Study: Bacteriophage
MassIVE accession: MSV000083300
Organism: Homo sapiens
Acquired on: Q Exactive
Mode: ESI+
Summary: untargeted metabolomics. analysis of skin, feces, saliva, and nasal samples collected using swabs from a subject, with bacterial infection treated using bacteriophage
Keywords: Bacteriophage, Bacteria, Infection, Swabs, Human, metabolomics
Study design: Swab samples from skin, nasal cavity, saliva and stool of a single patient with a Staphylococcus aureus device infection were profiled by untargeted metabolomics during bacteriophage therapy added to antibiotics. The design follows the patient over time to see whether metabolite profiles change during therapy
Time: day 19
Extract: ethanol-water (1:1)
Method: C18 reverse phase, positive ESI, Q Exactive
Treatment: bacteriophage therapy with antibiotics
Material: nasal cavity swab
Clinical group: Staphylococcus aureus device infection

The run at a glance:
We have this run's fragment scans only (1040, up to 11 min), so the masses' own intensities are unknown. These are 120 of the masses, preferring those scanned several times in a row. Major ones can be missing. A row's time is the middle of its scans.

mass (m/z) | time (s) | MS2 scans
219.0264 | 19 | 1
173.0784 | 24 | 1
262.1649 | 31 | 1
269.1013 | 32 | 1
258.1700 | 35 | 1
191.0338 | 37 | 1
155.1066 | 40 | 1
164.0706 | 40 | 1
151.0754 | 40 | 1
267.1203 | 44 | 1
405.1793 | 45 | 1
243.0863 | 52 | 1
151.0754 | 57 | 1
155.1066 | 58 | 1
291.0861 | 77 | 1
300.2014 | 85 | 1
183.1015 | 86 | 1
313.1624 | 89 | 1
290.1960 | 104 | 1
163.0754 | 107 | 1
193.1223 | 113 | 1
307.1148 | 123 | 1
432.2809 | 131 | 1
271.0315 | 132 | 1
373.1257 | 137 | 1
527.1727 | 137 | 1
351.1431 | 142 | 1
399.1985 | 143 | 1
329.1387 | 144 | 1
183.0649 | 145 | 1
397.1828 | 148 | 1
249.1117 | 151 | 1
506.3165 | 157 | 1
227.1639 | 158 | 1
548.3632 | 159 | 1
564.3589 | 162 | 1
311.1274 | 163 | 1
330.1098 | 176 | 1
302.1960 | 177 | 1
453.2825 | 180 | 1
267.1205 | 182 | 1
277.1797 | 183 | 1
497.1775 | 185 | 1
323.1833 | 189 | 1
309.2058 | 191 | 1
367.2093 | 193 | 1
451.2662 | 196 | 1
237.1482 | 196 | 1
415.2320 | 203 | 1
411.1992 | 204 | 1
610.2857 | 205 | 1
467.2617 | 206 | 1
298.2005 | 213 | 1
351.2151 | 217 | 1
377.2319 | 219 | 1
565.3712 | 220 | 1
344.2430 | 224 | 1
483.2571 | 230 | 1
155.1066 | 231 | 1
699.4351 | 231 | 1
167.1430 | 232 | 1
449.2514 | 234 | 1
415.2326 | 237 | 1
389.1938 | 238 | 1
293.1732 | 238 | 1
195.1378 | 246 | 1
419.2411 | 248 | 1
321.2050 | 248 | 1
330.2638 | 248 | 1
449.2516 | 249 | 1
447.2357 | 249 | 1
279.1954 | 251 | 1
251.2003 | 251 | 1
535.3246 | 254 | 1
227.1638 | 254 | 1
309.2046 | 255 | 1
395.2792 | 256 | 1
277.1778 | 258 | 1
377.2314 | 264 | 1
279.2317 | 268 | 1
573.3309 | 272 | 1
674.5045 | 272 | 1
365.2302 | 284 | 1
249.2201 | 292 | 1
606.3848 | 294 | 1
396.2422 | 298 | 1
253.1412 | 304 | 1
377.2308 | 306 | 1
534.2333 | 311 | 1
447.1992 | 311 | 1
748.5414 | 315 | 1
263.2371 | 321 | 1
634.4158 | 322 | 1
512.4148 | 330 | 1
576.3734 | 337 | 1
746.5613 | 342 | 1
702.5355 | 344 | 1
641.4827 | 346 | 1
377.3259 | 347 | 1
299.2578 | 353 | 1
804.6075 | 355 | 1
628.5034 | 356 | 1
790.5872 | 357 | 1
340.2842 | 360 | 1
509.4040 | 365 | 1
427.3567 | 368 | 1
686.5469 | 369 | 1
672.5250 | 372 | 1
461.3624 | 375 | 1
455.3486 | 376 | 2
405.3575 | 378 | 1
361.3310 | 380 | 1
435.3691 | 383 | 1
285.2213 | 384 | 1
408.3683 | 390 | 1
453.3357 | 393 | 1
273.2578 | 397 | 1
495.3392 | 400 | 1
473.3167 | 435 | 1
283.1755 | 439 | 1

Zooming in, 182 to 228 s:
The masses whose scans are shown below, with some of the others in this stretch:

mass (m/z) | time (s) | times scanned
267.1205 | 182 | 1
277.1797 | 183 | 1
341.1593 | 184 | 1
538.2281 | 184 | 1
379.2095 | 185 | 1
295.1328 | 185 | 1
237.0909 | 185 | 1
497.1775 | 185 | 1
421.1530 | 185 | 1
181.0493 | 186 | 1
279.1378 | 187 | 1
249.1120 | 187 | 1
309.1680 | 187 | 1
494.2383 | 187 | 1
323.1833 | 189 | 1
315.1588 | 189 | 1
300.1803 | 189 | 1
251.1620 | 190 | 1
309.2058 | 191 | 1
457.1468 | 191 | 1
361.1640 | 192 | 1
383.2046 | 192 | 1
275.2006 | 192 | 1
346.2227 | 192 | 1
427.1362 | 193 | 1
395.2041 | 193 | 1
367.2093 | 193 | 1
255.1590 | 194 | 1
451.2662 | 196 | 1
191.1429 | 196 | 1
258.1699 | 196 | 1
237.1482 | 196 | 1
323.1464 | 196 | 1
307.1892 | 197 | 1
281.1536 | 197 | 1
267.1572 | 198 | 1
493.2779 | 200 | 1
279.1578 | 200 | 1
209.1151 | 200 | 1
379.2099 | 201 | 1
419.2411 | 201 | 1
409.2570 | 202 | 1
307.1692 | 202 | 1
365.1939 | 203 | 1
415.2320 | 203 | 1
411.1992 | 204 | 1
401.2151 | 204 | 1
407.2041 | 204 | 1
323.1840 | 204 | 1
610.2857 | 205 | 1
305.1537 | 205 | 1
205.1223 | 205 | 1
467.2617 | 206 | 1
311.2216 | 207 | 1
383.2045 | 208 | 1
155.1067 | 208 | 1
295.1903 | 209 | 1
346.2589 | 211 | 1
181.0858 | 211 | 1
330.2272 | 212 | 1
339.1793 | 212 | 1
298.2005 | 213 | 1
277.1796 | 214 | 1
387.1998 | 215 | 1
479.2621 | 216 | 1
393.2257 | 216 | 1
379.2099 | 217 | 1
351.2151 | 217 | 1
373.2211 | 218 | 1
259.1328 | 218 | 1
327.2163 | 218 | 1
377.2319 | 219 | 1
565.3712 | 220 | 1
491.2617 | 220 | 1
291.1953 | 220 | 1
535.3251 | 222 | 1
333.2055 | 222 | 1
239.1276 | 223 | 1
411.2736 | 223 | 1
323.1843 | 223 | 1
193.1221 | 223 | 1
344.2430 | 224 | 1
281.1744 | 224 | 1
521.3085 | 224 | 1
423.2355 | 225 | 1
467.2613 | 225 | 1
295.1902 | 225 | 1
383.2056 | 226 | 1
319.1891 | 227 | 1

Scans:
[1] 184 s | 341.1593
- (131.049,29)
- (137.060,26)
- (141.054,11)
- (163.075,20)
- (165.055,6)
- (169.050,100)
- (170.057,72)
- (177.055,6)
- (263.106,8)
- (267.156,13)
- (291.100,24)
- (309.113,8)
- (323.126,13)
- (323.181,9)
Tentative composition C17H25O7+. This ion alone may not settle the call. Estimated probability 0.67.
Peak formulas, by exact mass:
177.055: C10H9O3+ (loss of C7H16O4)
170.057: C8H10O4+•
169.050: C8H9O4+ (loss of C9H16O3)
165.055: C9H9O3+ (loss of C8H16O4)
163.075: C10H11O2+ (loss of C7H14O5)
141.054: C7H9O3+
137.060: C8H9O2+
131.049: C9H7O+

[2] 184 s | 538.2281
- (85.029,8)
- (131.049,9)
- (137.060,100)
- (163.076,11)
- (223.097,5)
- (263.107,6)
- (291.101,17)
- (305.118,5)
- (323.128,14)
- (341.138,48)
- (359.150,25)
Tentatively Matairesinoside, COc1cc(CC2COC(=O)C2Cc2ccc(OC3OC(CO)C(O)C(O)C3O)c(OC)c2)ccc1O or a related isomer (C26H32O11, [M+NH4]+). Estimated probability 0.52. Class: Lignan glycosides.
Peak formulas, by exact mass:
359.150: C20H23O6+ (loss of C6H13NO5)
341.138: C20H21O5+ (loss of C6H15NO6)
291.101: C19H15O3+
263.107: C18H15O2+
223.097: C12H15O4+
163.076: C10H11O2+
137.060: C8H9O2+
131.049: C9H7O+
85.029: C4H5O2+

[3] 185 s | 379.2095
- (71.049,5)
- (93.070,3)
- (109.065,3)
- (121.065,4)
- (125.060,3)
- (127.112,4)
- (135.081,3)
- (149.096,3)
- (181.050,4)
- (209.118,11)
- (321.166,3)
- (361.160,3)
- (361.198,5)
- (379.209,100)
Tentative composition C19H32NaO6+. A better scan would help confirm this. Estimated probability 0.63.
Peak formulas, by exact mass:
379.209: precursor
361.198: C19H30NaO5+ (loss of H2O)
209.118: C12H17O3+ (loss of C7H15NaO3)
181.050: C9H9O4+
149.096: C10H13O+
135.081: C9H11O+
127.112: C8H15O+
125.060: C7H9O2+
121.065: C8H9O+
109.065: C7H9O+
93.070: C7H9+
71.049: C4H7O+

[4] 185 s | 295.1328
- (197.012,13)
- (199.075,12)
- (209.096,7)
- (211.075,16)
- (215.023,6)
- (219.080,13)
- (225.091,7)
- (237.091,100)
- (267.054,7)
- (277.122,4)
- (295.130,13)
Composition C19H19O3+; not identified further. Estimated probability 1.00.
Peak formulas, by exact mass:
295.130: precursor
277.122: C19H17O2+ (loss of H2O)
237.091: C16H13O2+ (loss of C3H6O)
225.091: C15H13O2+ (loss of C4H6O)
219.080: C16H11O+ (loss of C3H8O2)
211.075: C14H11O2+ (loss of C5H8O)
209.096: C15H13O+ (loss of C4H6O2)
199.075: C13H11O2+ (loss of C6H8O)

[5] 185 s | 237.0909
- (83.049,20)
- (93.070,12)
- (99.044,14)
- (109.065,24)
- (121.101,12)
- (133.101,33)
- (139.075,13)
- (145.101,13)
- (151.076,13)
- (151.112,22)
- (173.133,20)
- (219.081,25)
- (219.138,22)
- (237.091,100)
Composition C16H13O2+; not identified further.

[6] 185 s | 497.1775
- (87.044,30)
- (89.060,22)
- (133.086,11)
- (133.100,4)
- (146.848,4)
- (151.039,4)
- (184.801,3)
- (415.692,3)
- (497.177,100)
Small ions: 133.086 C6H13O3+, 89.060 C4H9O2+, 87.044 C4H7O2+. Commonly read as 133.086 (polyethylene glycol unit), 89.060 (polyethylene glycol unit), though other structures fit. Candidate ion formulas, none certain: C20H34O12P+ 0.44; C25H30NaO9+ 0.36.

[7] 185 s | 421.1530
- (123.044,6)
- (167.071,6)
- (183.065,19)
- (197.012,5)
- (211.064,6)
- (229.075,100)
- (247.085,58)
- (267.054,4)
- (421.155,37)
Small ions: 167.071 C9H11O3+, 123.044 C7H7O2+.

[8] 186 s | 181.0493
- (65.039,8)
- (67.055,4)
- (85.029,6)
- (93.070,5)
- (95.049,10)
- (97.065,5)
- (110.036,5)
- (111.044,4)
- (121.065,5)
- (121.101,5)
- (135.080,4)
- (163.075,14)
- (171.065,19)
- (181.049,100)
Composition C9H9O4+; not identified further. Estimated probability 1.00.
Peak formulas, by exact mass:
181.049: precursor
111.044: C6H7O2+ (loss of C3H2O2)
110.036: C6H6O2+•
97.065: C6H9O+ (loss of C3O3)
95.049: C6H7O+ (loss of C3H2O3)
93.070: C7H9+ (loss of C2O4)
85.029: C4H5O2+ (loss of C5H4O2)
67.055: C5H7+ (loss of C4H2O4)
65.039: C5H5+ (loss of C4H4O4)

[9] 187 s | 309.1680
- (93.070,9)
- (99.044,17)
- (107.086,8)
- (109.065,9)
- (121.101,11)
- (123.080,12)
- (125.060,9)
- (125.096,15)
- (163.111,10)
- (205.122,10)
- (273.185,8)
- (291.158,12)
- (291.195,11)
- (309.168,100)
Tentative composition C15H26NaO5+. Estimated probability 0.64.
Peak formulas, by exact mass:
309.168: precursor
205.122: C13H17O2+
163.111: C11H15O+
125.096: C8H13O+ (loss of C7H13NaO4)
125.060: C7H9O2+ (loss of C8H17NaO3)
123.080: C8H11O+ (loss of C7H15NaO4)
121.101: C9H13+ (loss of C6H13NaO5)
109.065: C7H9O+
107.086: C8H11+
99.044: C5H7O2+
93.070: C7H9+

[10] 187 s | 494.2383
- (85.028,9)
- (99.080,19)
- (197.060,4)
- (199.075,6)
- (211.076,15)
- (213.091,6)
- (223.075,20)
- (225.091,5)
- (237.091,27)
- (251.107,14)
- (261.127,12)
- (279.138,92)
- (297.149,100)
Tentatively OCC1OC(OC2CCc3ccc(O)c(c3)-c3cc(ccc3O)CCC(O)C2)C(O)C(O)C1O or a related isomer (C25H32O9, [M+NH4]+). Estimated probability 0.51.
Peak formulas, by exact mass:
297.149: C19H21O3+ (loss of C6H15NO6)
261.127: C19H17O+
251.107: C17H15O2+
237.091: C16H13O2+
225.091: C15H13O2+
223.075: C15H11O2+
213.091: C14H13O2+
211.076: C14H11O2+
199.075: C13H11O2+
197.060: C13H9O2+
99.080: C6H11O+
85.028: C4H5O2+
Structure candidates for C25H32O9 [M+NH4]+, most likely first:
OCC1OC(OC2CCc3ccc(O)c(c3)-c3cc(ccc3O)CCC(O)C2)C(O)C(O)C1O (0.26)
other (0.74)

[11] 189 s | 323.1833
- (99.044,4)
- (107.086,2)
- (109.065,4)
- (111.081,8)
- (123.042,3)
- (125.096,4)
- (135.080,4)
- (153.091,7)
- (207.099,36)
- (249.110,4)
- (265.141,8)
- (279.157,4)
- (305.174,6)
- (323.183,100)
Tentative composition C16H28NaO5+. This ion alone may not settle the call. Estimated probability 0.56.
Peak formulas, by exact mass:
323.183: precursor
279.157: C14H24NaO4+ (loss of C2H4O)
265.141: C13H22NaO4+ (loss of C3H6O)
249.110: C12H18NaO4+ (loss of C4H10O)
207.099: C10H16NaO3+ (loss of C6H12O2)
153.091: C9H13O2+ (loss of C7H15NaO3)
135.080: C9H11O+
125.096: C8H13O+ (loss of C8H15NaO4)
123.042: C5H8NaO2+
111.081: C7H11O+
109.065: C7H9O+
107.086: C8H11+
99.044: C5H7O2+

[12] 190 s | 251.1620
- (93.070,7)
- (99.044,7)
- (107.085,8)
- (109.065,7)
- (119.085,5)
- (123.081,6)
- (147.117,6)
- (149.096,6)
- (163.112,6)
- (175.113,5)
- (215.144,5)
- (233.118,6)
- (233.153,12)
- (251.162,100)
Small ions: 99.044 C5H7O2+.

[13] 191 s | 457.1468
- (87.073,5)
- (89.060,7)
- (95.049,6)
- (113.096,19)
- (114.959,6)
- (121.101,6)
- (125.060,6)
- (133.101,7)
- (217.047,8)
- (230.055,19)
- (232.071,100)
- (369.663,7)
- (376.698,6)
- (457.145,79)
Likely formula C22H26O9 ([M+Na]+, ion C22H26NaO9+). Estimated probability 0.87.
Peak formulas, by exact mass:
457.145: precursor
232.071: C11H13NaO4+•
230.055: C11H11NaO4+•
217.047: C10H10NaO4+
133.101: C10H13+
125.060: C7H9O2+
121.101: C9H13+
113.096: C7H13O+
95.049: C6H7O+
89.060: C4H9O2+
Structure candidates for C22H26O9 [M+Na]+, most likely first:
COc1cc(C(=O)C(CO)Oc2c(OC)cc(C=CCO)cc2OC)cc(OC)c1O (in silico) (0.12)
COc1cc(C(O)C(CO)Oc2c(OC)cc(C=CCO)cc2OC)cc2c1OCO2 (in silico) (0.05)
other (0.83)

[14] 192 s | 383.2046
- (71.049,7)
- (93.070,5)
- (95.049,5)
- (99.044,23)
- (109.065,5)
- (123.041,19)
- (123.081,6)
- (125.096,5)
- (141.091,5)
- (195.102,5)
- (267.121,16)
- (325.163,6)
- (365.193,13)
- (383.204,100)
Tentative composition C18H32NaO7+. A better scan would help confirm this. Estimated probability 0.75.
Peak formulas, by exact mass:
383.204: precursor
365.193: C18H30NaO6+ (loss of H2O)
267.121: C12H20NaO5+ (loss of C6H12O2)
195.102: C11H15O3+
141.091: C8H13O2+
125.096: C8H13O+
123.081: C8H11O+
123.041: C5H8NaO2+
109.065: C7H9O+
99.044: C5H7O2+
95.049: C6H7O+
93.070: C7H9+
71.049: C4H7O+
Structure candidates for C18H32O7 [M+Na]+, most likely first:
Tributyl citrate, CCCCOC(=O)CC(O)(CC(=O)OCCCC)C(=O)OCCCC (0.35)
other (0.65)

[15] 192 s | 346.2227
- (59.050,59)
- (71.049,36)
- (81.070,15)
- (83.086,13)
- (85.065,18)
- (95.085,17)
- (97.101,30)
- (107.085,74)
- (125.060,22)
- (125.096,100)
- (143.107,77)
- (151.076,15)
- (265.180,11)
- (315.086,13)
Likely formula C17H28O6 ([M+NH4]+, ion C17H32NO6+). Estimated probability 0.81.
Peak formulas, by exact mass:
265.180: C16H25O3+
151.076: C9H11O2+
143.107: C8H15O2+
125.096: C8H13O+
125.060: C7H9O2+
107.085: C8H11+
97.101: C7H13+
95.085: C7H11+
85.065: C5H9O+
83.086: C6H11+
81.070: C6H9+
71.049: C4H7O+
59.050: C3H7O+

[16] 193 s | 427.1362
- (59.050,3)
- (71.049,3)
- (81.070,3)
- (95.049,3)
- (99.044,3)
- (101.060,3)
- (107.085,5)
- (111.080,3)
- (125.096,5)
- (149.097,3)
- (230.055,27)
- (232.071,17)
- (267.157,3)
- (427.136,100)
Tentative composition C21H24NaO8+. Estimated probability 0.80.
Peak formulas, by exact mass:
427.136: precursor
232.071: C11H13NaO4+•
230.055: C11H11NaO4+•
125.096: C8H13O+
111.080: C7H11O+
107.085: C8H11+
101.060: C5H9O2+
99.044: C5H7O2+
95.049: C6H7O+
81.070: C6H9+
71.049: C4H7O+
59.050: C3H7O+
Structure candidates for C21H24O8 [M+Na]+, most likely first:
armaosigenin, COc1cc(C(O)C(CO)Oc2c(OC)cc(C=CC=O)cc2OC)ccc1O (0.10)
COc1cc(C(O)C(CO)Oc2c(OC)cc(C#CCO)cc2OC)ccc1O (in silico) (0.03)
other (0.87)

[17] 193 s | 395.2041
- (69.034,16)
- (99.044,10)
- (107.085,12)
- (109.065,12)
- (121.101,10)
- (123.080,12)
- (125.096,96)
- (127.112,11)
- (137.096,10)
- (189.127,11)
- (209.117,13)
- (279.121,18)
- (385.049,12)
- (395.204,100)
Small ions: 137.096 C9H13O+, 127.112 C8H15O+, 125.096 C8H13O+, 123.080 C8H11O+, 121.101 C9H13+, 109.065 C7H9O+, 107.085 C8H11+, 99.044 C5H7O2+, 69.034 C4H5O+. Candidate ion formulas, none certain: C19H32NaO7+ 0.19.

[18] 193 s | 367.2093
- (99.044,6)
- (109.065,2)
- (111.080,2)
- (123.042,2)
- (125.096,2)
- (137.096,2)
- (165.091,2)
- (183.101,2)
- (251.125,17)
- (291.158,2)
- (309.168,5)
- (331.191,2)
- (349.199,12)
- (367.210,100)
Reads as magnesium adduct ion (MgC16H36O5Cl+). Estimated probability 0.67.

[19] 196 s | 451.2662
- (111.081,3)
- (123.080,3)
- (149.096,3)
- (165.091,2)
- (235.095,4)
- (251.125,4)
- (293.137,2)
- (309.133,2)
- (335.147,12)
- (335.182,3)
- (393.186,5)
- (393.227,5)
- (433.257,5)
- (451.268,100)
Tentative composition C23H40NaO7+. Estimated probability 0.59.
Peak formulas, by exact mass:
451.268: precursor
433.257: C23H38NaO6+ (loss of H2O)
335.147: C16H24NaO6+ (loss of C7H16O)
251.125: C12H20NaO4+
235.095: C11H16NaO4+
165.091: C10H13O2+
149.096: C10H13O+
123.080: C8H11O+
111.081: C7H11O+

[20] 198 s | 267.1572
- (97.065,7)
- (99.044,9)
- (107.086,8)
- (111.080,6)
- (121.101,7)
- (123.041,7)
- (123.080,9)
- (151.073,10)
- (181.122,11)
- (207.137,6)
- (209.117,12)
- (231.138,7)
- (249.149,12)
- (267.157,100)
Mass differences fit C2H4O2 to 207.137. Small ions: 123.080 C8H11O+, 121.101 C9H13+, 111.080 C7H11O+, 99.044 C5H7O2+, 97.065 C6H9O+.

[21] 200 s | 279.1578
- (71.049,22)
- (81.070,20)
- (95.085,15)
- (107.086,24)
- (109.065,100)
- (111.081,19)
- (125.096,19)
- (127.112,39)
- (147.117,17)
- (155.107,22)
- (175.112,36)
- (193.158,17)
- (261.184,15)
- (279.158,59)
Mass differences fit C3H2O3 to 193.158. Candidate ion formulas, none certain: C10H24N4O3P+ 0.71. If right, neutral C10H23N4O3P, [M+H]+. Under C10H24N4O3P+: assigned product ions: 107.086 C8H11+, 95.085 C7H11+, 81.070 C6H9+. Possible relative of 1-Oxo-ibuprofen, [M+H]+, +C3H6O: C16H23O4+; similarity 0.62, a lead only.

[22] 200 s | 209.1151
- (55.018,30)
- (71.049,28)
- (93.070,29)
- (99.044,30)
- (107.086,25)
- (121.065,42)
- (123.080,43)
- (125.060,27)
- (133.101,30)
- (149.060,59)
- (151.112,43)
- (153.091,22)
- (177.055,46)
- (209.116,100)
Tentative composition C10H18NaO3+. This spectrum alone may not be enough to confirm it. Estimated probability 0.73.
Peak formulas, by exact mass:
209.116: precursor
153.091: C9H13O2+
151.112: C10H15O+
133.101: C10H13+
125.060: C7H9O2+
123.080: C8H11O+
121.065: C8H9O+
107.086: C8H11+
99.044: C5H7O2+ (loss of C5H11NaO)
93.070: C7H9+
71.049: C4H7O+ (loss of C6H11NaO2)
55.018: C3H3O+ (loss of C7H15NaO2)

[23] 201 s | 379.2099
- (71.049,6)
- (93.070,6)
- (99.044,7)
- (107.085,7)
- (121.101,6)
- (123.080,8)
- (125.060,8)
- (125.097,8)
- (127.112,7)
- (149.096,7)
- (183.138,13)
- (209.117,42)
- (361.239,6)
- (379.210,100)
Tentative composition C19H32NaO6+. A better scan would help confirm this. Estimated probability 0.73.
Peak formulas, by exact mass:
379.210: precursor
209.117: C12H17O3+ (loss of C7H15NaO3)
183.138: C11H19O2+ (loss of C8H13NaO4)
149.096: C10H13O+
127.112: C8H15O+
125.097: C8H13O+
125.060: C7H9O2+
123.080: C8H11O+
121.101: C9H13+
107.085: C8H11+
99.044: C5H7O2+
93.070: C7H9+
71.049: C4H7O+

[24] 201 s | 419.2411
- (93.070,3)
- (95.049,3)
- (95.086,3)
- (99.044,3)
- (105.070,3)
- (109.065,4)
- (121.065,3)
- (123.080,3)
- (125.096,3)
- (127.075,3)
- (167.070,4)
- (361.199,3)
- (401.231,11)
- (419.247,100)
Mass differences fit H2O to 401.231. Small ions: 167.070 C9H11O3+, 127.075 C7H11O2+, 125.096 C8H13O+, 123.080 C8H11O+, 121.065 C8H9O+, 109.065 C7H9O+, 105.070 C8H9+, 99.044 C5H7O2+, 95.086 C7H11+, 95.049 C6H7O+, 93.070 C7H9+.

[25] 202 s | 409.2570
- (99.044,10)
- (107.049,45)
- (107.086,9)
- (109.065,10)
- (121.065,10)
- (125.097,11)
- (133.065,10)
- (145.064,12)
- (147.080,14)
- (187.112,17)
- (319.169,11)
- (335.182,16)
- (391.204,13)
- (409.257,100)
Small ions: 125.097 C8H13O+, 121.065 C8H9O+, 109.065 C7H9O+, 107.086 C8H11+, 107.049 C7H7O+, 99.044 C5H7O2+.

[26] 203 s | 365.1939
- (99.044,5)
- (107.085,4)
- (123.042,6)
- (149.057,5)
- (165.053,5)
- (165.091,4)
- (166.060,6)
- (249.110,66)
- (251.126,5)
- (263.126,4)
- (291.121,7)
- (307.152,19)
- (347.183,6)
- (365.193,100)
Likely formula C18H30O6 ([M+Na]+, ion C18H30NaO6+). A better scan would help confirm this. Estimated probability 0.82.
Peak formulas, by exact mass:
365.193: precursor
347.183: C18H28NaO5+ (loss of H2O)
307.152: C15H24NaO5+ (loss of C3H6O)
291.121: C14H20NaO5+ (loss of C4H10O)
263.126: C13H20NaO4+ (loss of C5H10O2)
251.126: C12H20NaO4+ (loss of C6H10O2)
249.110: C12H18NaO4+ (loss of C6H12O2)
165.091: C10H13O2+
165.053: C7H10NaO3+
149.057: C7H10NaO2+
123.042: C5H8NaO2+
107.085: C8H11+
99.044: C5H7O2+

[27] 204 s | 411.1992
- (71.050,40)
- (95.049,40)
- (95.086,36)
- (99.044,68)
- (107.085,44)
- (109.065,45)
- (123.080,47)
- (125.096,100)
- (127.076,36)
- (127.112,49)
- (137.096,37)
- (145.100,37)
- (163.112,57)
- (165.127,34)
Small ions: 165.127 C11H17O+, 163.112 C11H15O+, 137.096 C9H13O+, 127.112 C8H15O+, 127.076 C7H11O2+, 125.096 C8H13O+, 123.080 C8H11O+, 109.065 C7H9O+, 107.085 C8H11+, 99.044 C5H7O2+, 95.086 C7H11+, 95.049 C6H7O+, 71.050 C4H7O+. Candidate ion formulas, none certain: C19H32NaO8+ 0.15.

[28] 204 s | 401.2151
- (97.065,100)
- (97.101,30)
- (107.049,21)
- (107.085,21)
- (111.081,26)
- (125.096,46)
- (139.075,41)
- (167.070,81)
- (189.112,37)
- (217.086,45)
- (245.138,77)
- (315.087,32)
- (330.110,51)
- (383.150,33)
Small ions: 167.070 C9H11O3+, 125.096 C8H13O+, 111.081 C7H11O+, 107.085 C8H11+, 107.049 C7H7O+, 97.101 C7H13+, 97.065 C6H9O+.

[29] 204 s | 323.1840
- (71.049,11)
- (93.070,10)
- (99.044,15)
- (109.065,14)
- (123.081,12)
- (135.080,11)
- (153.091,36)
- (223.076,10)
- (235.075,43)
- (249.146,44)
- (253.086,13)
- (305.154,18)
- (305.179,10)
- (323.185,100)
Tentative composition C18H27O5+. A better scan would help confirm this. Estimated probability 0.82.
Peak formulas, by exact mass:
323.185: precursor
153.091: C9H13O2+ (loss of C9H14O3)
135.080: C9H11O+ (loss of C9H16O4)
123.081: C8H11O+
109.065: C7H9O+
99.044: C5H7O2+
93.070: C7H9+
71.049: C4H7O+

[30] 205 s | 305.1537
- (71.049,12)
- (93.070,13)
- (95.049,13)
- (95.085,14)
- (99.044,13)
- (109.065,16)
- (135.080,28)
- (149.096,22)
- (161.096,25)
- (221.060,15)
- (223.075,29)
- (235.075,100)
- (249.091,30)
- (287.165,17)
Mass differences fit C4H8 to 249.091. Candidate ion formulas, none certain: C21H21O2+ 0.86. If right, neutral C21H20O2, [M+H]+. Under C21H21O2+: fragment formulas: 249.091 C17H13O2+, 235.075 C16H11O2+, 223.075 C15H11O2+, 221.060 C15H9O2+, 161.096 C11H13O+, 149.096 C10H13O+, 135.080 C9H11O+, 109.065 C7H9O+, 99.044 C5H7O2+, 95.085 C7H11+, 95.049 C6H7O+, 93.070 C7H9+, 71.049 C4H7O+.

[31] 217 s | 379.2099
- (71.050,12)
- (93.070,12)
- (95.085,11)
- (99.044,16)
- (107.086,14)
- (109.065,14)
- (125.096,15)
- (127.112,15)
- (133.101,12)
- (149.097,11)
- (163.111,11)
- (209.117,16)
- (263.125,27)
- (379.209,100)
Tentative composition C19H32NaO6+. A better scan would help confirm this. Estimated probability 0.72.
Peak formulas, by exact mass:
379.209: precursor
263.125: C13H20NaO4+ (loss of C6H12O2)
209.117: C12H17O3+ (loss of C7H15NaO3)
163.111: C11H15O+
149.097: C10H13O+
133.101: C10H13+
127.112: C8H15O+
125.096: C8H13O+
109.065: C7H9O+
107.086: C8H11+
99.044: C5H7O2+
95.085: C7H11+
93.070: C7H9+
71.050: C4H7O+

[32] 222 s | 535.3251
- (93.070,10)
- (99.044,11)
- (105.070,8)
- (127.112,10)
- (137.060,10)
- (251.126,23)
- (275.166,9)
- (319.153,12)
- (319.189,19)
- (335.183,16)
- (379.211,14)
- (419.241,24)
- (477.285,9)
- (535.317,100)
Small ions: 137.060 C8H9O2+, 127.112 C8H15O+, 105.070 C8H9+, 99.044 C5H7O2+, 93.070 C7H9+.

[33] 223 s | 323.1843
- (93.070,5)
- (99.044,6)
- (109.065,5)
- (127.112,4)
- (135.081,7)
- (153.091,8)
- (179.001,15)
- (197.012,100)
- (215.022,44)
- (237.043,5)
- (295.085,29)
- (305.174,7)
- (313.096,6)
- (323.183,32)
Small ions: 135.081 C9H11O+, 99.044 C5H7O2+.

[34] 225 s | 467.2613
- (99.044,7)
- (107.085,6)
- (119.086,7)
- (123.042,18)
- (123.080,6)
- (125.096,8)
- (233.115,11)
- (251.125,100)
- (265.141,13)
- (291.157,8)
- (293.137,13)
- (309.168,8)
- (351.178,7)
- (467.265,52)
Small ions: 125.096 C8H13O+, 123.080 C8H11O+, 119.086 C9H11+, 107.085 C8H11+, 99.044 C5H7O2+. Candidate ion formulas, none certain: C23H40NaO8+ 0.36.

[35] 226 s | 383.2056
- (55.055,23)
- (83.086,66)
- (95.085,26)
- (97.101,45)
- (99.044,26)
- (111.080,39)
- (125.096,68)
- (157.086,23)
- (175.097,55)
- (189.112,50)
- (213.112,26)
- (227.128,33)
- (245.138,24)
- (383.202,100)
Candidate ion formulas, none certain: C20H31O7+ 0.79. Under C20H31O7+: peaks explained: 245.138 C12H21O5+, 227.128 C12H19O4+, 213.112 C11H17O4+, 189.112 C9H17O4+, 175.097 C8H15O4+, 157.086 C8H13O3+, 125.096 C8H13O+, 111.080 C7H11O+, 99.044 C5H7O2+, 97.101 C7H13+, 95.085 C7H11+, 83.086 C6H11+, 55.055 C4H7+.

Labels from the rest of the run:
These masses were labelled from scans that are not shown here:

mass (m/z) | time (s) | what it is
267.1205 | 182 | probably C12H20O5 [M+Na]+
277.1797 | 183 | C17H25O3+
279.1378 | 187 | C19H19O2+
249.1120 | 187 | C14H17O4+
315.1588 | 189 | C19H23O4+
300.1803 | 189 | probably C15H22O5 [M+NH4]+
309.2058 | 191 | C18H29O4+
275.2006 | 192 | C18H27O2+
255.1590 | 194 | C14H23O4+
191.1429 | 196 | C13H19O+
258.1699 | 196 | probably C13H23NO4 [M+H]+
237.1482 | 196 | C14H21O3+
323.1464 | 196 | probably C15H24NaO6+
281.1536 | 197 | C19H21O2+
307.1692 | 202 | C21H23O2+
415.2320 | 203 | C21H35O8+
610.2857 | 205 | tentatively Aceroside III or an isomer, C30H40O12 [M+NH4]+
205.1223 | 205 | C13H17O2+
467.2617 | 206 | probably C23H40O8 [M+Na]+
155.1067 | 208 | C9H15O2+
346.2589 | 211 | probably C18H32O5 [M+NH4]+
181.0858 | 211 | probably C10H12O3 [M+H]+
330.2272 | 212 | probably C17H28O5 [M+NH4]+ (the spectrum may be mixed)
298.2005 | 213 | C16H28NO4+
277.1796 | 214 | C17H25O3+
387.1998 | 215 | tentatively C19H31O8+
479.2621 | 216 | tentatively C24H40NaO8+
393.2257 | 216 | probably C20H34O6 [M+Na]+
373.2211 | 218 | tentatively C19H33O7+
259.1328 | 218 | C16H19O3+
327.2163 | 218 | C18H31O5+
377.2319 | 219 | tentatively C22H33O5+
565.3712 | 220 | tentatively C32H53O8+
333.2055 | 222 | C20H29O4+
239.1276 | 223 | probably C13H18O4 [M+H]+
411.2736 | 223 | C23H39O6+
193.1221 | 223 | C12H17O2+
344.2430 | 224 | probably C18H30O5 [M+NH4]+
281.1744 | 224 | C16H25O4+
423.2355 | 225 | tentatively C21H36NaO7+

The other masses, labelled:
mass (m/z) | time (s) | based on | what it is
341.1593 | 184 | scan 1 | tentatively C17H25O7+
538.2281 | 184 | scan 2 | tentatively Matairesinoside or an isomer, C26H32O11 [M+NH4]+
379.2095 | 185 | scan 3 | tentatively C19H32NaO6+
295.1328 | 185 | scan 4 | C19H19O3+
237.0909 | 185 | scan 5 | probably C16H13O2+
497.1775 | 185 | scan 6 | no label
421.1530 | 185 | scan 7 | no label
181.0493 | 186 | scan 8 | C9H9O4+
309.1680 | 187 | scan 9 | tentatively C15H26NaO5+
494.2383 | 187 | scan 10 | tentatively OCC1OC(OC2CCc3ccc(O)c(c3)-c3cc(ccc3O)CCC(O)C2)C(O)C(O)C1O or an isomer, C25H32O9 [M+NH4]+
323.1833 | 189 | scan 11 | tentatively C16H28NaO5+
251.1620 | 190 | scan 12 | no label
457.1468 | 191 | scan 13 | probably C22H26O9 [M+Na]+
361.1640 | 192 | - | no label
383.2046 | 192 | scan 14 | tentatively C18H32NaO7+
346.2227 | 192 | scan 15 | probably C17H28O6 [M+NH4]+
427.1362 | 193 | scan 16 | tentatively C21H24NaO8+
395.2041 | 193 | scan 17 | no label
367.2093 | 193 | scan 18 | probably a magnesium adduct ion
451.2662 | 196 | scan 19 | tentatively C23H40NaO7+
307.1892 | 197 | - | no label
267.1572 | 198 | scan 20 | no label
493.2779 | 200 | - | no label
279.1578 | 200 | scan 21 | no label
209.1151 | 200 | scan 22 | tentatively C10H18NaO3+
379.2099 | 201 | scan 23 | tentatively C19H32NaO6+
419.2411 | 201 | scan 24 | no label
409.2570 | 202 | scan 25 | no label
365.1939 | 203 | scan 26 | probably C18H30O6 [M+Na]+
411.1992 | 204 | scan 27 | no label
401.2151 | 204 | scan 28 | no label
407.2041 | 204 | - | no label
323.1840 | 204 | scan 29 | tentatively C18H27O5+
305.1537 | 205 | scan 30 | no label
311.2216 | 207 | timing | probably [M+H-H2O]+ of the molecule that gives 346.2589 (C18H32O5)
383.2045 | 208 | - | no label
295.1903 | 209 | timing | probably [M+H-H2O]+ of the molecule that gives 330.2272 (C17H28O5)
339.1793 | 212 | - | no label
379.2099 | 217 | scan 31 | tentatively C19H32NaO6+
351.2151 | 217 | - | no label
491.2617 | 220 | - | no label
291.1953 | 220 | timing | probably [M+H-2H2O]+ of the molecule that gives 344.2430 (C18H30O5)
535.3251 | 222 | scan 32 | no label
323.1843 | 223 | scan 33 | no label
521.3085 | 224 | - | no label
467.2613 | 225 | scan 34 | no label
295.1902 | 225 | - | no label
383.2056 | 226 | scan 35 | no label
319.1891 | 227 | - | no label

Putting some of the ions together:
- At 211 s, 2 masses probably come from one molecule, C18H32O5: 346.2589 [M+NH4]+ and 311.2216 [M+H-H2O]+.
- At 212 s, 2 masses probably come from one molecule, C17H28O5: 330.2272 [M+NH4]+ and 295.1903 [M+H-H2O]+.
- At 224 s, 2 masses probably come from one molecule, C18H30O5: 344.2430 [M+NH4]+ and 291.1953 [M+H-2H2O]+.